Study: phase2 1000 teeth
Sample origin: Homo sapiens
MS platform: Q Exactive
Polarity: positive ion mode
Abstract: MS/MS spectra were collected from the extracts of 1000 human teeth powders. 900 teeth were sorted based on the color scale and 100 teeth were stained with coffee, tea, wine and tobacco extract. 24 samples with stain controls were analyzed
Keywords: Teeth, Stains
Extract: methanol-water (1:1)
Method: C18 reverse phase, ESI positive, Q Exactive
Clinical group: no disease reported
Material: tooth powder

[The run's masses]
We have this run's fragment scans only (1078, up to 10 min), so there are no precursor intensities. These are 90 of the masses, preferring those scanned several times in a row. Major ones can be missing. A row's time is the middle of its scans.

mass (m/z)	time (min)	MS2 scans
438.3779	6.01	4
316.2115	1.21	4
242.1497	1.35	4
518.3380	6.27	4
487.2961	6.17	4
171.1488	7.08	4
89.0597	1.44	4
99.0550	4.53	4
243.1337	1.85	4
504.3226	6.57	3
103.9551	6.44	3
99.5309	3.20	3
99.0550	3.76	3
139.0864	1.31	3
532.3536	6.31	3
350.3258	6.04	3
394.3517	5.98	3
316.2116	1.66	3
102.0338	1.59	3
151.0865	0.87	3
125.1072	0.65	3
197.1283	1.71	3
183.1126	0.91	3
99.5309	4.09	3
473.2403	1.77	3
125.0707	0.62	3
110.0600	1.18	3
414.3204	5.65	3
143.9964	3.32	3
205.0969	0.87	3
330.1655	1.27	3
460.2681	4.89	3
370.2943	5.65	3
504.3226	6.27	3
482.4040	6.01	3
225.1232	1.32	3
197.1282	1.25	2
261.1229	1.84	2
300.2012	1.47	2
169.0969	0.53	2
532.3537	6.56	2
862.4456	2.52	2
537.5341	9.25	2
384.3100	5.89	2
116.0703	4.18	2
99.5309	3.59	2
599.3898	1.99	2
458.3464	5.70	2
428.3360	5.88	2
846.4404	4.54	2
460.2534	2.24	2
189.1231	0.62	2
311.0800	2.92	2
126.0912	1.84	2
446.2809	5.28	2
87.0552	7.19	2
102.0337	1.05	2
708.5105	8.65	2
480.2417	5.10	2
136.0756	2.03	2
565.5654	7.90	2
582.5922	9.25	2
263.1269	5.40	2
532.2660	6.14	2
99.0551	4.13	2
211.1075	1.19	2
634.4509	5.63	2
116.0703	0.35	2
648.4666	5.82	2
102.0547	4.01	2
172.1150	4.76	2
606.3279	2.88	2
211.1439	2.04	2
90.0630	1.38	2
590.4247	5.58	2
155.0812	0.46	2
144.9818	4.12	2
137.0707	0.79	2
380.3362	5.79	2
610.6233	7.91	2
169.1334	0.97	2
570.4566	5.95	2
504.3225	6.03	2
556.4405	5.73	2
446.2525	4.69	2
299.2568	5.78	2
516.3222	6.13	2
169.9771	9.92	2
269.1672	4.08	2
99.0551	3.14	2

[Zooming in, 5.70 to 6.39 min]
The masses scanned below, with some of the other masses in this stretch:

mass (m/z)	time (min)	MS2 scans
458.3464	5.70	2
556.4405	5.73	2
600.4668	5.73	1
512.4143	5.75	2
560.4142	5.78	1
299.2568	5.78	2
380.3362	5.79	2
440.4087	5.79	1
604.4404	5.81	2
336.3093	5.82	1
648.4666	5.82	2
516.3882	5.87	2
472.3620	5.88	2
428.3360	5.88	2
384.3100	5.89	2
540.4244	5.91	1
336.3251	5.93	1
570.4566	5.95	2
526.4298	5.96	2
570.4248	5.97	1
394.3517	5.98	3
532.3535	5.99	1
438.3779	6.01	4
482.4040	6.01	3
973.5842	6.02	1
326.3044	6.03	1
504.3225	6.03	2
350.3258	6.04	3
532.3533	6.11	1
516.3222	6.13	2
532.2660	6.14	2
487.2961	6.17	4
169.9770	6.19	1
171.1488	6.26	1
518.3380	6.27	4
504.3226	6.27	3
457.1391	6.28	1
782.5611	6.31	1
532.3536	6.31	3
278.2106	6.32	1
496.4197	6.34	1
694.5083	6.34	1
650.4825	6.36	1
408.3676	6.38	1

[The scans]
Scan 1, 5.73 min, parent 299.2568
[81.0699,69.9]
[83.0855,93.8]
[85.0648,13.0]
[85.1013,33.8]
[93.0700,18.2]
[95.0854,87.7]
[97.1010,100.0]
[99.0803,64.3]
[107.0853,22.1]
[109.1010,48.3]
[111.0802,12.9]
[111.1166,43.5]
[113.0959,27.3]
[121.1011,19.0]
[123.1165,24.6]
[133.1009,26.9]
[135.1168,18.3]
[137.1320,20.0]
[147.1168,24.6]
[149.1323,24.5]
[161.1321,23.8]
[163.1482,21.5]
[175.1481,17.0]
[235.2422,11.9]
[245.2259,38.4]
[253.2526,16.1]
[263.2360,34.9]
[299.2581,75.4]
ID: Composition C18H35O3+; not identified further.
Fragment ions: 81.0699 C6H9+; 83.0855 C6H11+; 85.0648 C5H9O+; 85.1013 C6H13+; 93.0700 C7H9+; 95.0854 C7H11+; 97.1010 C7H13+; 99.0803 C6H11O+; 107.0853 C8H11+; 109.1010 C8H13+ loss of C10H22O3; 111.0802 C7H11O+ loss of C11H24O2; 111.1166 C8H15+ loss of C10H20O3; 113.0959 C7H13O+ loss of C11H22O2; 121.1011 C9H13+; 123.1165 C9H15+ loss of C9H20O3; 133.1009 C10H13+; 135.1168 C10H15+; 137.1320 C10H17+ loss of C8H18O3; 147.1168 C11H15+; 149.1323 C11H17+; 161.1321 C12H17+; 163.1482 C12H19+; 235.2422 C17H31+ loss of CH2O2 + H2O; 245.2259 C18H29+ loss of 3 H2O; 253.2526 C17H33O+ loss of CH2O2; 263.2360 C18H31O+ loss of 2 H2O; 299.2581 C18H35O3+ precursor

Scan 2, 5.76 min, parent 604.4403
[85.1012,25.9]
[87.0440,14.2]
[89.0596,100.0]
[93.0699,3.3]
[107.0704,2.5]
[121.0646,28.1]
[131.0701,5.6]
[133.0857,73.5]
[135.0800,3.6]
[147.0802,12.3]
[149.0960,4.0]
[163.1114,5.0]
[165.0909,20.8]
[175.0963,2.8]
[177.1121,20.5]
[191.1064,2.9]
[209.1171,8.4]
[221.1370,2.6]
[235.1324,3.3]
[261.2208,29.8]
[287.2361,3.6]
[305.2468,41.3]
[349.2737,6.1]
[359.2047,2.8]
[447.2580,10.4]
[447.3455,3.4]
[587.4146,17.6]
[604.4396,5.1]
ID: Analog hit: Nonoxynol-9 | CCCCCCCCCc1ccc(OCCOCCOCCOCCOCCOCCOCCOCCOCCO)cc1 | [M+NH4]+ | delta -30.0106 | -CH2O. Ion C32H62NO9+, neutral C32H58O9. Treat the relationship as a lead only.
Fragment ions: 85.1012 C6H13+; 87.0440 C4H7O2+; 93.0699 C7H9+; 107.0704 C4H11O3+; 121.0646 C8H9O+; 131.0701 C6H11O3+; 135.0800 C9H11O+; 147.0802 C10H11O+; 149.0960 C10H13O+; 163.1114 C11H15O+; 165.0909 C10H13O2+; 175.0963 C8H15O4+; 191.1064 C12H15O2+; 209.1171 C12H17O3+; 261.2208 C18H29O+; 305.2468 C20H33O2+; 587.4146 C32H59O9+ loss of NH3; 604.4396 C32H62NO9+ precursor

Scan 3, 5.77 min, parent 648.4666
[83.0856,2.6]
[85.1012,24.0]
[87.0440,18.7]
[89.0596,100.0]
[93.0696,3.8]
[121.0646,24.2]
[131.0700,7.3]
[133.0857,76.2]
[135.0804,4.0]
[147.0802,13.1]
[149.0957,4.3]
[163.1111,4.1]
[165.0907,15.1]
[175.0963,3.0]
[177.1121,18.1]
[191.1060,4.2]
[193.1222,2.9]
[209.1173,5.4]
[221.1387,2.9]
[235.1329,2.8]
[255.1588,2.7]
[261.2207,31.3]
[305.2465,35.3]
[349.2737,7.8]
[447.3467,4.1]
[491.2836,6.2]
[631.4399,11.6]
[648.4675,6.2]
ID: Level 3: related to the [M+NH4]+ ion of Nonoxynol-9, CCCCCCCCCc1ccc(OCCOCCOCCOCCOCCOCCOCCOCCOCCO)cc1, with +CH2 (+14.0157 Da). That gives C34H62O10 ([M+NH4]+). Probably one more CH2 (methylated form or homolog); the site is not known.
Fragment ions: 85.1012 C6H13+; 87.0440 C4H7O2+; 93.0696 C7H9+; 121.0646 C8H9O+; 131.0700 C6H11O3+; 135.0804 C9H11O+; 147.0802 C10H11O+; 149.0957 C10H13O+; 163.1111 C11H15O+; 165.0907 C10H13O2+; 175.0963 C8H15O4+; 191.1060 C12H15O2+; 193.1222 C12H17O2+; 209.1173 C12H17O3+; 261.2207 C18H29O+; 305.2465 C20H33O2+; 349.2737 C22H37O3+; 491.2836 C24H43O10+ loss of C10H23N; 631.4399 C34H63O10+ loss of NH3; 648.4675 C34H66NO10+ precursor

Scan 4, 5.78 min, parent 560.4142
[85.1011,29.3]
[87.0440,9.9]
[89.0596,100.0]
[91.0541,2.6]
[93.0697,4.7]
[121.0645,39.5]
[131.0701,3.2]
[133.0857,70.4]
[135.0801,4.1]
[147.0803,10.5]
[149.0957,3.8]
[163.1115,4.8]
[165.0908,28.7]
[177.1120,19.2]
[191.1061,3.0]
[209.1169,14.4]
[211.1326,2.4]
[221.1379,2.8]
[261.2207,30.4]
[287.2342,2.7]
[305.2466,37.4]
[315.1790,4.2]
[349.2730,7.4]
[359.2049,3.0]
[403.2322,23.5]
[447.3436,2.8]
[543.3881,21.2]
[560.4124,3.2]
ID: Likely formula C30H54O8 ([M+NH4]+, ion C30H58NO8+).
Fragment ions: 85.1011 C6H13+; 87.0440 C4H7O2+; 93.0697 C7H9+; 121.0645 C8H9O+; 135.0801 C9H11O+; 147.0803 C10H11O+; 163.1115 C11H15O+; 165.0908 C10H13O2+; 209.1169 C12H17O3+; 261.2207 C18H29O+; 305.2466 C20H33O2+; 315.1790 C16H27O6+; 403.2322 C20H35O8+ loss of C10H23N; 543.3881 C30H55O8+ loss of NH3; 560.4124 C30H58NO8+ precursor

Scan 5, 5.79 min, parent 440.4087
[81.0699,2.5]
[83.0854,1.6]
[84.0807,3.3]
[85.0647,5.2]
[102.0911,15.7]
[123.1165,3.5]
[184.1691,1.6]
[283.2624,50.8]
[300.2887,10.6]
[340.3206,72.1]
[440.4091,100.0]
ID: Likely formula C27H53NO3 ([M+H]+, ion C27H54NO3+). Class: Fatty Acyls.
Chance of each structure for C27H53NO3 [M+H]+: 20% CCCCCCCCCCCCCCCC(=O)OCCN1C(C)(C)CC(O)CC1(C)C (in silico); 80% none of these
Fragment ions: 84.0807 C5H10N+; 85.0647 C5H9O+; 102.0911 C5H12NO+; 123.1165 C9H15+; 283.2624 C18H35O2+ loss of C9H19NO; 300.2887 C18H38NO2+ loss of C9H16O; 340.3206 C21H42NO2+ loss of C6H12O; 440.4091 C27H54NO3+ precursor

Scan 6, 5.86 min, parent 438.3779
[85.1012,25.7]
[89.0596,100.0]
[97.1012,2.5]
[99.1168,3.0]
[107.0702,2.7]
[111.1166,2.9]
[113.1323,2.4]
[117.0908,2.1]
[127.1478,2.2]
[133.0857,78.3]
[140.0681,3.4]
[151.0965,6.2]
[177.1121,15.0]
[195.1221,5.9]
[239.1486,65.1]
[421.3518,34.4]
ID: Likely formula C23H48O6 ([M+NH4]+, ion C23H52NO6+).
Fragment ions: 85.1012 C6H13+; 151.0965 C6H15O4+; 195.1221 C8H19O5+; 239.1486 C10H23O6+ loss of C13H29N; 421.3518 C23H49O6+ loss of NH3

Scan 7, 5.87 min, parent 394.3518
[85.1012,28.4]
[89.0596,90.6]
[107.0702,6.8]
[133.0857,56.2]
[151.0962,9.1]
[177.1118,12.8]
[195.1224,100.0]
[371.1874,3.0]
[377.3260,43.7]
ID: Likely formula C21H44O5 ([M+NH4]+, ion C21H48NO5+). Class: Organooxygen compounds.
Chance of each structure for C21H44O5 [M+NH4]+: 13% 2-[2-[2-(2-tridecoxyethoxy)ethoxy]ethoxy]ethanol, CCCCCCCCCCCCCOCCOCCOCCOCCO; 6% 2-[2-[2-(2-tridecan-7-yloxyethoxy)ethoxy]ethoxy]ethanol, CCCCCCC(CCCCCC)OCCOCCOCCOCCO; 4% CCCCCCCCCCCC(C)OCCOCCOCCOCCO (in silico); 77% none of these
Fragment ions: 85.1012 C6H13+; 107.0702 C4H11O3+; 151.0962 C6H15O4+; 195.1224 C8H19O5+ loss of C13H29N; 377.3260 C21H45O5+ loss of NH3

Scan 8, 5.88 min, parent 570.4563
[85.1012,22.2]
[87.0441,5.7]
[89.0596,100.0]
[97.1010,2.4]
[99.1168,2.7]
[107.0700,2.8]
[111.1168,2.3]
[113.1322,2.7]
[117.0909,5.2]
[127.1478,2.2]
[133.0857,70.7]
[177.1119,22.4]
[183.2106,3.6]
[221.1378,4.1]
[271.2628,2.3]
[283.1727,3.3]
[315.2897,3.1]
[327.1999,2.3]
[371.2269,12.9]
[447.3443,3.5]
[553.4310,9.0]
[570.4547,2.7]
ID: Level 3: related to the [M+NH4]+ ion of Polidocanol, CCCCCCCCCCCCOCCOCCOCCOCCOCCOCCOCCOCCOCCO, with -CH2O (-30.0106 Da). Ion C29H64NO9+, neutral C29H60O9. Treat the relationship as a lead only.
Fragment ions: 85.1012 C6H13+; 87.0441 C4H7O2+; 89.0596 C4H9O2+; 97.1010 C7H13+; 99.1168 C7H15+; 107.0700 C4H11O3+; 111.1168 C8H15+; 113.1322 C8H17+; 117.0909 C6H13O2+; 127.1478 C9H19+; 133.0857 C6H13O3+; 177.1119 C8H17O4+; 183.2106 C13H27+; 221.1378 C10H21O5+; 271.2628 C17H35O2+; 327.1999 C14H31O8+; 371.2269 C16H35O9+ loss of C13H29N; 553.4310 C29H61O9+ loss of NH3; 570.4547 C29H64NO9+ precursor

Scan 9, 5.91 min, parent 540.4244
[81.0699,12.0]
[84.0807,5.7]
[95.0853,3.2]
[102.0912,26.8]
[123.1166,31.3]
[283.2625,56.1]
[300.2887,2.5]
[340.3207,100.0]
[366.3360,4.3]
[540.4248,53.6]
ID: Composition C31H58NO6+; not identified further. Class: Fatty Acyls.
Fragment ions: 81.0699 C6H9+; 84.0807 C5H10N+; 102.0912 C5H12NO+; 123.1166 C9H15+; 283.2625 C18H35O2+; 340.3207 C21H42NO2+; 366.3360 C23H44NO2+ loss of C8H14O4; 540.4248 C31H58NO6+ precursor

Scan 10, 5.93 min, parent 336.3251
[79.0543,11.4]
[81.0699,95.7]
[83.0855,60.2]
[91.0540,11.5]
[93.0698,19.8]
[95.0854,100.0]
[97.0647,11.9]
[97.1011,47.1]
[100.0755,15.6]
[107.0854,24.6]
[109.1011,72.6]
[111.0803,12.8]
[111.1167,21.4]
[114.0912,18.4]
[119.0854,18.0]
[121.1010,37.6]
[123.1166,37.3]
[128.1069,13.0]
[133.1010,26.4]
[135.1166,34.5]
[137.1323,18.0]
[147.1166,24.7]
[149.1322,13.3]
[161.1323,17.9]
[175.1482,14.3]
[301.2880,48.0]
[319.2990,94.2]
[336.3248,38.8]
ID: Likely formula C22H41NO ([M+H]+, ion C22H42NO+).
Fragment ions: 79.0543 C6H7+; 81.0699 C6H9+; 83.0855 C6H11+; 91.0540 C7H7+; 93.0698 C7H9+; 95.0854 C7H11+; 97.0647 C6H9O+; 97.1011 C7H13+; 100.0755 C5H10NO+; 107.0854 C8H11+; 109.1011 C8H13+; 111.0803 C7H11O+; 111.1167 C8H15+; 114.0912 C6H12NO+; 119.0854 C9H11+; 121.1010 C9H13+; 123.1166 C9H15+; 128.1069 C7H14NO+; 133.1010 C10H13+; 135.1166 C10H15+; 137.1323 C10H17+ loss of C12H25NO; 147.1166 C11H15+; 149.1322 C11H17+ loss of C11H25NO; 161.1323 C12H17+; 175.1482 C13H19+; 301.2880 C22H37+ loss of H2O + NH3; 319.2990 C22H39O+ loss of NH3; 336.3248 C22H42NO+ precursor

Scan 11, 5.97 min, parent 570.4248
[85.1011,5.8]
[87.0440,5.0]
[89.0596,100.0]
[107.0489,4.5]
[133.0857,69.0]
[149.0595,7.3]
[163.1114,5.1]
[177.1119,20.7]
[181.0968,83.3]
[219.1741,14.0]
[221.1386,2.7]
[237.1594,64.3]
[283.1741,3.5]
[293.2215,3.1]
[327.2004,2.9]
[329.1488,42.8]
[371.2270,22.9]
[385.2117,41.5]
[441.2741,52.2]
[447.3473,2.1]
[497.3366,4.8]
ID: C34H52N2O4, seen as [M+NH4]+; assigned to Antioxidant 1024, CC(C)(C)c1cc(CCC(=O)NNC(=O)CCc2cc(C(C)(C)C)c(O)c(C(C)(C)C)c2)cc(C(C)(C)C)c1O.
Chance of each structure for C34H52N2O4 [M+NH4]+: 92% Antioxidant 1024, CC(C)(C)c1cc(CCC(=O)NNC(=O)CCc2cc(C(C)(C)C)c(O)c(C(C)(C)C)c2)cc(C(C)(C)C)c1O; 8% none of these
Fragment ions: 85.1011 C6H13+; 87.0440 C4H7O2+; 107.0489 C7H7O+ hydroxybenzyl; 149.0595 C9H9O2+; 163.1114 C11H15O+; 181.0968 C9H13N2O2+; 219.1741 C15H23O+; 237.1594 C13H21N2O2+; 329.1488 C18H21N2O4+; 385.2117 C22H29N2O4+ loss of C12H27N; 441.2741 C26H37N2O4+ loss of C8H19N; 497.3366 C30H45N2O4+ loss of C4H11N

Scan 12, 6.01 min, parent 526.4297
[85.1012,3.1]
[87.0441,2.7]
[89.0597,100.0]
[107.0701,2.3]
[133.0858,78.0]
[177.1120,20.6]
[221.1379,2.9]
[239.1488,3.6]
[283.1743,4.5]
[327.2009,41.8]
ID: Likely formula C27H56O8 ([M+NH4]+, ion C27H60NO8+). Class: Organooxygen compounds.
Chance of each structure for C27H56O8 [M+NH4]+: 19% CCCCCCCCCCCCCOCCOCCOCCOCCOCCOCCOCCO; 10% CCCCCCCCCCCC(C)OCCOCCOCCOCCOCCOCCOCCO (in silico); 71% none of these
Fragment ions: 283.1743 C12H27O7+; 327.2009 C14H31O8+ loss of C13H29N

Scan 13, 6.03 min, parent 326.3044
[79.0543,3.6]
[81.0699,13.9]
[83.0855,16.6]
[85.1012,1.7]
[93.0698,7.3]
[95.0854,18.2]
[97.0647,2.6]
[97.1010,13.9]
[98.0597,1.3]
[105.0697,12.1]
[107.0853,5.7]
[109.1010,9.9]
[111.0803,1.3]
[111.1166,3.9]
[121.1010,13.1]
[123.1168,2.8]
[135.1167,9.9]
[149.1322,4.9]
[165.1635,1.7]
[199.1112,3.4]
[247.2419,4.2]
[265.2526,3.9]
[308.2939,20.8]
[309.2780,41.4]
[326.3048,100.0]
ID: [M+H]+ of NAE 18:1, C20H39NO2.
Fragment ions: 79.0543 C6H7+; 81.0699 C6H9+; 83.0855 C6H11+; 85.1012 C6H13+; 93.0698 C7H9+; 95.0854 C7H11+; 97.0647 C6H9O+; 97.1010 C7H13+; 105.0697 C8H9+; 107.0853 C8H11+; 109.1010 C8H13+; 111.1166 C8H15+; 121.1010 C9H13+; 123.1168 C9H15+; 135.1167 C10H15+; 149.1322 C11H17+; 165.1635 C12H21+ loss of C8H19NO2; 247.2419 C18H31+; 265.2526 C18H33O+ loss of C2H7NO; 308.2939 C20H38NO+ loss of H2O; 309.2780 C20H37O2+ loss of NH3; 326.3048 C20H40NO2+ precursor

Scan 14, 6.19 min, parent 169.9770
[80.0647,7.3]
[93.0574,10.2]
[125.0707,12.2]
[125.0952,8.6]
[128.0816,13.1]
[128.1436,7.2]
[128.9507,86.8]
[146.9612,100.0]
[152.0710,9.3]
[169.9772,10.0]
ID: Likely inorganic or metal-containing ion.

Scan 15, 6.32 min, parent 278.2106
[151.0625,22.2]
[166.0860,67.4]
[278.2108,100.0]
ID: C17H27NO2, seen as [M+H]+; assigned to 2-Ethylhexyl 4-(dimethylamino)benzoate, CCCCC(CC)COC(=O)c1ccc(N(C)C)cc1. Class: Benzene and substituted derivatives.
Chance of each structure for C17H27NO2 [M+H]+: 93% 2-Ethylhexyl 4-(dimethylamino)benzoate, CCCCC(CC)COC(=O)c1ccc(N(C)C)cc1; 7% none of these
Fragment ions: 151.0625 C8H9NO2+•; 166.0860 C9H12NO2+ loss of C8H16; 278.2108 C17H28NO2+ precursor

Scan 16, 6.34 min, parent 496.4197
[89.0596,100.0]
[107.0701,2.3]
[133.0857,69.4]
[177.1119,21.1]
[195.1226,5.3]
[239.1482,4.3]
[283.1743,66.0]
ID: Likely formula C26H54O7 ([M+NH4]+, ion C26H58NO7+). Class: Organooxygen compounds.
Fragment ions: 195.1226 C8H19O5+; 239.1482 C10H23O6+; 283.1743 C12H27O7+

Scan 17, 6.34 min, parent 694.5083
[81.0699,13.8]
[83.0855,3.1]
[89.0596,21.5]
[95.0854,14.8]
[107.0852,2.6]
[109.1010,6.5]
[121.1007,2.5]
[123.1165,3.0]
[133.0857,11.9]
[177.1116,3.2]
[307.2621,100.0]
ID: Likely formula C36H68O11 ([M+NH4]+, ion C36H72NO11+). Class: Fatty Acyls.
Chance of each structure for C36H68O11 [M+NH4]+: 22% CCCCCC=CCC=CCCCCCCCC(=O)OCCOCCOCCOCCOCCOCCOCCOCCOCCO (in silico); 78% none of these
Fragment ions: 81.0699 C6H9+; 89.0596 C4H9O2+; 95.0854 C7H11+; 109.1010 C8H13+; 133.0857 C6H13O3+; 307.2621 C20H35O2+

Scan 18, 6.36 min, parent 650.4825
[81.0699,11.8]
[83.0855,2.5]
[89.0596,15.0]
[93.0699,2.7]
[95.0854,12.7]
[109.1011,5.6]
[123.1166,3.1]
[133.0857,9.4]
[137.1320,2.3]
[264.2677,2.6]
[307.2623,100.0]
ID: Likely formula C34H64O10 ([M+NH4]+, ion C34H68NO10+). Class: Fatty Acyls.
Chance of each structure for C34H64O10 [M+NH4]+: 19% CCCCCC=CCC=CCCCCCCCC(=O)OCCOCCOCCOCCOCCOCCOCCOCCO (in silico); 81% none of these
Fragment ions: 81.0699 C6H9+; 95.0854 C7H11+; 109.1011 C8H13+; 307.2623 C20H35O2+

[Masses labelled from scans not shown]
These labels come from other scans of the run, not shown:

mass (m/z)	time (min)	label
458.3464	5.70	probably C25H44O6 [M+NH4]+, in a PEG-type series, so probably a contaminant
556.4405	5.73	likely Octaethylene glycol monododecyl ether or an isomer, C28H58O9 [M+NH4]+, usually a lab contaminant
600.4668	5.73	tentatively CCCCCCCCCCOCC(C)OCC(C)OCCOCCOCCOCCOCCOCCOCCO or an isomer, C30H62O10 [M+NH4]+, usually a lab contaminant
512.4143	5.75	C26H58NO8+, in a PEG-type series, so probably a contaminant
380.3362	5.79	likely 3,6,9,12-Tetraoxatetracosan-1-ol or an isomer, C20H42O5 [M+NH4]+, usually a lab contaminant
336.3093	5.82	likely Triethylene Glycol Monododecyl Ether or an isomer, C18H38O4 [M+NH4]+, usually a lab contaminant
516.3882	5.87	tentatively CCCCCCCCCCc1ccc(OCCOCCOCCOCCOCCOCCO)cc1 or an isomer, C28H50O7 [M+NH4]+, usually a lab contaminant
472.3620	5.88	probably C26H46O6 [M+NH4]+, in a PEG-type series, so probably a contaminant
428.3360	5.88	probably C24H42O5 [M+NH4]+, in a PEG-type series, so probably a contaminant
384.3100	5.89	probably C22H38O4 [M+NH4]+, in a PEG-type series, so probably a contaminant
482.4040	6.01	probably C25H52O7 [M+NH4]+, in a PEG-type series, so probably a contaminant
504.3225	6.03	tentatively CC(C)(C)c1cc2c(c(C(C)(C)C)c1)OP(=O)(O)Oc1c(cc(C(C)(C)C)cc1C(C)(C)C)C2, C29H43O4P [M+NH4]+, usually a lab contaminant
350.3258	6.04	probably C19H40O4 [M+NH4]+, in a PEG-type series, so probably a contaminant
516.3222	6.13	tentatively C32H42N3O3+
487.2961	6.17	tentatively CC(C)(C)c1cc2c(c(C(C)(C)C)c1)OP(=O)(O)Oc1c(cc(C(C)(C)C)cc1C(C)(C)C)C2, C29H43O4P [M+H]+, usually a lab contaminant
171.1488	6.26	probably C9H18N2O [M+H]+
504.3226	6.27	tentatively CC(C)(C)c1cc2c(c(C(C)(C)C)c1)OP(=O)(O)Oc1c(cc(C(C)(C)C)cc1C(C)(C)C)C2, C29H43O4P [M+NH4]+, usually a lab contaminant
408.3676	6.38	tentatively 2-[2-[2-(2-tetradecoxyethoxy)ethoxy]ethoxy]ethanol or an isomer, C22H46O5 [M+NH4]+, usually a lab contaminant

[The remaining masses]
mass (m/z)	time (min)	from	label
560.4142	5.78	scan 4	probably C30H54O8 [M+NH4]+, in a PEG-type series, so probably a contaminant
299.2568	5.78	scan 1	C18H35O3+
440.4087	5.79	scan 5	probably C27H53NO3 [M+H]+
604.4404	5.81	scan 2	probably C32H58O9 [M+NH4]+, in a PEG-type series, so probably a contaminant
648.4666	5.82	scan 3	probably C34H62O10 [M+NH4]+, in a PEG-type series, so probably a contaminant
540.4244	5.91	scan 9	C31H58NO6+
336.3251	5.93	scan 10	probably C22H41NO [M+H]+
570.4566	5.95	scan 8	probably C29H60O9 [M+NH4]+, in a PEG-type series, so probably a contaminant
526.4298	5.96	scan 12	probably C27H56O8 [M+NH4]+, in a PEG-type series, so probably a contaminant
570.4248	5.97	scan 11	Antioxidant 1024, C34H52N2O4 [M+NH4]+, usually a lab contaminant
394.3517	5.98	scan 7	probably C21H44O5 [M+NH4]+, in a PEG-type series, so probably a contaminant
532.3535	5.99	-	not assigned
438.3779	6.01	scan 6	probably C23H48O6 [M+NH4]+, in a PEG-type series, so probably a contaminant
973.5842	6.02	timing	probably [2M+H]+ of the molecule that gives 504.3225 (C29H43O4P), usually a lab contaminant
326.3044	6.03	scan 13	NAE 18:1, C20H39NO2 [M+H]+
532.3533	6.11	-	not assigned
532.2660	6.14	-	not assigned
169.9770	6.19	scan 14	probably an inorganic or metal-containing ion
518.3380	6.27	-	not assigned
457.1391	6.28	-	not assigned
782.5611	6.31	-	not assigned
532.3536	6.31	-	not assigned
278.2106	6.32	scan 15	2-Ethylhexyl 4-(dimethylamino)benzoate, C17H27NO2 [M+H]+
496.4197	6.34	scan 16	probably C26H54O7 [M+NH4]+
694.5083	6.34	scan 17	probably C36H68O11 [M+NH4]+
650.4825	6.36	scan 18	probably C34H64O10 [M+NH4]+

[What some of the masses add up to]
- At 6.03 min, 2 masses probably come from one molecule, tentatively CC(C)(C)c1cc2c(c(C(C)(C)C)c1)OP(=O)(O)Oc1c(cc(C(C)(C)C)cc1C(C)(C)C)C2 (C29H43O4P), usually a lab contaminant: 504.3225 [M+NH4]+ and 973.5842 [2M+H]+.